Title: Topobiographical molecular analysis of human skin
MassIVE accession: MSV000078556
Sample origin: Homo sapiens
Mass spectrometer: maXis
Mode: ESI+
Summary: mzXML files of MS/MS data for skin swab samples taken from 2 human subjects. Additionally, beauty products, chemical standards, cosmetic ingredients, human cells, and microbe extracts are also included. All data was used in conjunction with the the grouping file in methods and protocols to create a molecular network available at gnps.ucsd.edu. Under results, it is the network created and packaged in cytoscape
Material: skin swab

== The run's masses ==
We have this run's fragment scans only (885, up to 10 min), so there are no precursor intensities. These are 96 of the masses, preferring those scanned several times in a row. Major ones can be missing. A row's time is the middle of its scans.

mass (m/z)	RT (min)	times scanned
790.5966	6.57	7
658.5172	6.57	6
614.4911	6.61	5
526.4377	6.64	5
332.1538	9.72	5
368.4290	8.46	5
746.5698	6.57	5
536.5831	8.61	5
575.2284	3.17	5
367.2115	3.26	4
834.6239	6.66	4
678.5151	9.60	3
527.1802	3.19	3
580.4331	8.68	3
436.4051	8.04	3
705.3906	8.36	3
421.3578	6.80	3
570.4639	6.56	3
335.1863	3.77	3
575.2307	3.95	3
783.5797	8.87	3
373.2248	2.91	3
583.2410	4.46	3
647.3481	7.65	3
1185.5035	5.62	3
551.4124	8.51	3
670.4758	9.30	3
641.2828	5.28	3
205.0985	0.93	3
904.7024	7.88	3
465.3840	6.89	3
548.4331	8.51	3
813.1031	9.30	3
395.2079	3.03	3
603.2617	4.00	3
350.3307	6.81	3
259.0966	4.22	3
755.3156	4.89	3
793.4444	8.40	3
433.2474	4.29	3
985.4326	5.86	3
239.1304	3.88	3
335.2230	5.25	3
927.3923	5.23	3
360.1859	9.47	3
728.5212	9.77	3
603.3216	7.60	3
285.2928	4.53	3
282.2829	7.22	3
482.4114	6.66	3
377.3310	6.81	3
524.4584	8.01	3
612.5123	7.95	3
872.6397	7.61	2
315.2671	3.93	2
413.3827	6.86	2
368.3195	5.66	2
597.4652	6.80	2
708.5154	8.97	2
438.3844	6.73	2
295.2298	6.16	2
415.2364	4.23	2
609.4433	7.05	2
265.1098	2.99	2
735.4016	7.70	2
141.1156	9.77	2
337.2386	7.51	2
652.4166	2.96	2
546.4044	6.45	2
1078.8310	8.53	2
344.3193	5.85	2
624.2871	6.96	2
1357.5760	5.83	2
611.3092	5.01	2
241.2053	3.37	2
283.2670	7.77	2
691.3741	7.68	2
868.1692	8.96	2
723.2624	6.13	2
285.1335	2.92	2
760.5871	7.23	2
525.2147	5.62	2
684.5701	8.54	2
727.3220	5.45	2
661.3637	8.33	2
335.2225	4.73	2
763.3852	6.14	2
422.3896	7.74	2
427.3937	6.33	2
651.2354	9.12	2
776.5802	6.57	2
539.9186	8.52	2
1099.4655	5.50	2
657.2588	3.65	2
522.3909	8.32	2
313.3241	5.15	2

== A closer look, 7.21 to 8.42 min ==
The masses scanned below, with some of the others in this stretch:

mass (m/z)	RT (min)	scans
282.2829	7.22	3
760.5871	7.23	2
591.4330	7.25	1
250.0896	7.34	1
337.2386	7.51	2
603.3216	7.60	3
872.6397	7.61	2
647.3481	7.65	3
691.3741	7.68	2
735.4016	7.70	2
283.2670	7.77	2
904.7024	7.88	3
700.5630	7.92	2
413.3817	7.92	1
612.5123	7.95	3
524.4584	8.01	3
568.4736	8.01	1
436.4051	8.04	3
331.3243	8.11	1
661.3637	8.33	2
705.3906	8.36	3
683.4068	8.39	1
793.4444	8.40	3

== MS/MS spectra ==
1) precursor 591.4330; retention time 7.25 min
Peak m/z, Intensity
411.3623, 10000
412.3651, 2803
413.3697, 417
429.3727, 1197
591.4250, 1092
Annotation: [M+H]+ of C35H58O7; a weak lead is CCC(CCC(C)C1CCC2C3C(=O)C=C4CC(OC5OC(CO)C(O)C(O)C5O)CCC4(C)C3CCC12C)C(C)C or something close to it.
Annotated peaks: m/z 591.4250 C35H59O7+ precursor; m/z 429.3727 C29H49O2+ loss of C6H10O5; m/z 411.3623 C29H47O+ loss of C6H12O6

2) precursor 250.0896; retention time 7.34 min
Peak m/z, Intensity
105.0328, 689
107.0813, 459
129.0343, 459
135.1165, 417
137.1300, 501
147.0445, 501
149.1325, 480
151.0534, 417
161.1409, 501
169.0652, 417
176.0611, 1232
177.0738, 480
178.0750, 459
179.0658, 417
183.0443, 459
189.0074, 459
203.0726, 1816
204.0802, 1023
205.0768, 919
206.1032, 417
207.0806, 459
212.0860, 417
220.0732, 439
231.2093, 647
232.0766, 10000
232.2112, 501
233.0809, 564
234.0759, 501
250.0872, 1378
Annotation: Ion C16H12NO2+, likely [M+H]+ of C16H11NO2; structure open.
Annotated peaks: m/z 250.0872 C16H12NO2+ precursor; m/z 232.0766 C16H10NO+ loss of H2O; m/z 220.0732 C15H10NO+ loss of CH2O; m/z 207.0806 C15H11O+ loss of HNCO; m/z 204.0802 C15H10N+ loss of CH2O2; m/z 183.0443 C12H7O2+ loss of C4H5N; m/z 169.0652 C12H9O+ loss of C4H3NO; m/z 151.0534 C12H7+ loss of C4H5NO2; m/z 147.0445 C9H7O2+ loss of C7H5N; m/z 129.0343 C9H5O+ loss of C7H7NO; m/z 105.0328 C7H5O+ loss of C9H7NO

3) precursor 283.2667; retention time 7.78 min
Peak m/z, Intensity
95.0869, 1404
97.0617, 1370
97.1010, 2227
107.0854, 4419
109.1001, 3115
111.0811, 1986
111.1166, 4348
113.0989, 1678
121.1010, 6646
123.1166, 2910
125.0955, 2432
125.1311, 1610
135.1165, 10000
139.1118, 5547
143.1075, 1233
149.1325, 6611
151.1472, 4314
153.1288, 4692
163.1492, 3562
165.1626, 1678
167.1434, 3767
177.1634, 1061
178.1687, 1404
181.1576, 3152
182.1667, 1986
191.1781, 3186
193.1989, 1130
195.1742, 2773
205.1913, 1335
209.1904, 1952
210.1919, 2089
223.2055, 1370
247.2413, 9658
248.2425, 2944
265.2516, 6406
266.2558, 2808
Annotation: Ion formula C18H35O2+; adduct and structure open.
Annotated peaks: m/z 265.2516 C18H33O+ loss of H2O; m/z 247.2413 C18H31+ loss of 2 H2O; m/z 223.2055 C15H27O+ loss of C3H8O; m/z 209.1904 C14H25O+ loss of C4H10O; m/z 195.1742 C13H23O+ loss of C5H12O; m/z 181.1576 C12H21O+ loss of C6H14O; m/z 167.1434 C11H19O+ loss of C7H16O; m/z 165.1626 C12H21+ loss of C6H14O2; m/z 151.1472 C11H19+ loss of C7H16O2; m/z 149.1325 C11H17+; m/z 143.1075 C8H15O2+ loss of C10H20; m/z 139.1118 C9H15O+ loss of C9H20O; m/z 135.1165 C10H15+; m/z 125.1311 C9H17+ loss of C9H18O2; m/z 125.0955 C8H13O+ loss of C10H22O; m/z 123.1166 C9H15+ loss of C9H20O2; m/z 121.1010 C9H13+; m/z 111.1166 C8H15+ loss of C10H20O2; m/z 111.0811 C7H11O+ loss of C11H24O; m/z 109.1001 C8H13+ loss of C10H22O2; m/z 107.0854 C8H11+; m/z 97.1010 C7H13+ loss of C11H22O2; m/z 95.0869 C7H11+ loss of C11H24O2

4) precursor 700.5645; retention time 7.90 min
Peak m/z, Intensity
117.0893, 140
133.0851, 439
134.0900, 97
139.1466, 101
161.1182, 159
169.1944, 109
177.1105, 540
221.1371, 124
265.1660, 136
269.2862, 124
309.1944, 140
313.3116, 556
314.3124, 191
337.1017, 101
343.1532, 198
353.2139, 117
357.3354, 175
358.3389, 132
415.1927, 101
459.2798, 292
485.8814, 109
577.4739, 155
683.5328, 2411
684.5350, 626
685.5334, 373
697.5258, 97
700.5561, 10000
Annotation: Ion C36H78NO11+, likely [M+NH4]+ of C36H74O11; structure open.
Ranked candidates for C36H74O11 [M+NH4]+: CCCCCCCCCCCCCCCCOCCOCCOCCOCCOCCOCCOCCOCCOCCOCCO (0.48); none of these (0.52)
Annotated peaks: m/z 700.5561 C36H78NO11+ precursor; m/z 683.5328 C36H75O11+ loss of NH3; m/z 459.2798 C20H43O11+; m/z 357.3354 C22H45O3+; m/z 353.2139 C16H33O8+; m/z 313.3116 C20H41O2+; m/z 221.1371 C10H21O5+; m/z 177.1105 C8H17O4+; m/z 169.1944 C12H25+; m/z 139.1466 C10H19+; m/z 133.0851 C6H13O3+; m/z 117.0893 C6H13O2+

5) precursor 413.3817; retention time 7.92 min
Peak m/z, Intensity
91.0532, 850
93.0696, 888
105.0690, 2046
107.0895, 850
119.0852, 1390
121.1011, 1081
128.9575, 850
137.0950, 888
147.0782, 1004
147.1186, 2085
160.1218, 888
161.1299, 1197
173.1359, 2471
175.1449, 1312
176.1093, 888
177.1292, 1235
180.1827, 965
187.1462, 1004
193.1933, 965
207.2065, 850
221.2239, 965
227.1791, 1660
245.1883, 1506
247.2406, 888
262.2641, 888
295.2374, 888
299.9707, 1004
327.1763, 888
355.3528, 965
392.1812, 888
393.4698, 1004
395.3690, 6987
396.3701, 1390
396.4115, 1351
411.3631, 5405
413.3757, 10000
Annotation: Best ion formula, uncertain: C29H49O+.

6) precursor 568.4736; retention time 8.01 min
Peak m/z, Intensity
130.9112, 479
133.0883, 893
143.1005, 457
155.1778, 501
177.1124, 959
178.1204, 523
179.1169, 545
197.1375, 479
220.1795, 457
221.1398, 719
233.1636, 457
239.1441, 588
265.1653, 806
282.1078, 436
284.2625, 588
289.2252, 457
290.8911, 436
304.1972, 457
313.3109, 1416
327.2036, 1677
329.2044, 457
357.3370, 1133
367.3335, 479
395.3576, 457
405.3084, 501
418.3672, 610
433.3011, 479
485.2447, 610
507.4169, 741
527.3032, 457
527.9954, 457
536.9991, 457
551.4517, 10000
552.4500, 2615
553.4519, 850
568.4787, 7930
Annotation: Ion formula C30H66NO8+; adduct and structure open.
Annotated peaks: m/z 568.4787 C30H66NO8+ precursor; m/z 552.4500 C29H62NO8+ loss of CH4; m/z 551.4517 C30H63O8+ loss of NH3; m/z 507.4169 C28H59O7+ loss of C2H7NO; m/z 178.1204 C11H16NO+; m/z 155.1778 C11H23+

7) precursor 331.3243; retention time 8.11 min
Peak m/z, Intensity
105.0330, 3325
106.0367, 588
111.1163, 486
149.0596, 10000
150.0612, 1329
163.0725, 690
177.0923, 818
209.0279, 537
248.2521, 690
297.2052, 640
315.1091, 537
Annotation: Best ion formula, uncertain: C20H43O3+.

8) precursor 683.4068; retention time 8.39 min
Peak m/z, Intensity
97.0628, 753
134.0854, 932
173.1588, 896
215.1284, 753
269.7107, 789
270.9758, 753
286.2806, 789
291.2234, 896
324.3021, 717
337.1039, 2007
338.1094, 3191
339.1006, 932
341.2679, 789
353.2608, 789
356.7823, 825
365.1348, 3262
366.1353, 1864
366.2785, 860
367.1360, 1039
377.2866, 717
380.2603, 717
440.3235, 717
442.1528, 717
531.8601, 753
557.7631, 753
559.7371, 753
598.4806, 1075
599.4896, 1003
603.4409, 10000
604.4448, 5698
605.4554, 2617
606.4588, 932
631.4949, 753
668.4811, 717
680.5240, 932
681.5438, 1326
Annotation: Best ion formula, uncertain: C31H64NaO12S+. This scan alone may not settle the call.

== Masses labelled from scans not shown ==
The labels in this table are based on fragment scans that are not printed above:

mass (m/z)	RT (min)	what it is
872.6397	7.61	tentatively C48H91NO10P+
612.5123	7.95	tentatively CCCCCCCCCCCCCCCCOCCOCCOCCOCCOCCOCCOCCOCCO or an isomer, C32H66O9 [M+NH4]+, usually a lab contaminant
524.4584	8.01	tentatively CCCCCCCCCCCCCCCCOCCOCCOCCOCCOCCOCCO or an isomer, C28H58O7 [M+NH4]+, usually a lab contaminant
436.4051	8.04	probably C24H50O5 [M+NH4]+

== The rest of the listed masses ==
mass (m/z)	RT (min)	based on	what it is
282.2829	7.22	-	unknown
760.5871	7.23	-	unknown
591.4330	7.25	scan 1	tentatively CCC(CCC(C)C1CCC2C3C(=O)C=C4CC(OC5OC(CO)C(O)C(O)C5O)CCC4(C)C3CCC12C)C(C)C or an isomer, C35H58O7 [M+H]+
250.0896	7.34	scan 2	probably C16H11NO2 [M+H]+
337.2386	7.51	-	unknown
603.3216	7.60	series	likely an ethoxylated polymer, one of a series 44.026 Da apart in neutral mass
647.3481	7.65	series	likely an ethoxylated polymer, one of a series 44.026 Da apart in neutral mass
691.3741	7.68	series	likely an ethoxylated polymer, one of a series 44.026 Da apart in neutral mass
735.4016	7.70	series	likely an ethoxylated polymer, one of a series 44.026 Da apart in neutral mass
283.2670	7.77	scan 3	C18H35O2+
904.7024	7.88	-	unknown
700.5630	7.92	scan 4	probably C36H74O11 [M+NH4]+
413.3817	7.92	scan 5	tentatively C29H49O+
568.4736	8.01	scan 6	C30H66NO8+
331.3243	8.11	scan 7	tentatively C20H43O3+
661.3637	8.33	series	likely an ethoxylated polymer, one of a series 44.026 Da apart in neutral mass
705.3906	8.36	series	likely an ethoxylated polymer, one of a series 44.026 Da apart in neutral mass
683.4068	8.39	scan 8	tentatively C31H64NaO12S+
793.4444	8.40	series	likely an ethoxylated polymer, one of a series 44.026 Da apart in neutral mass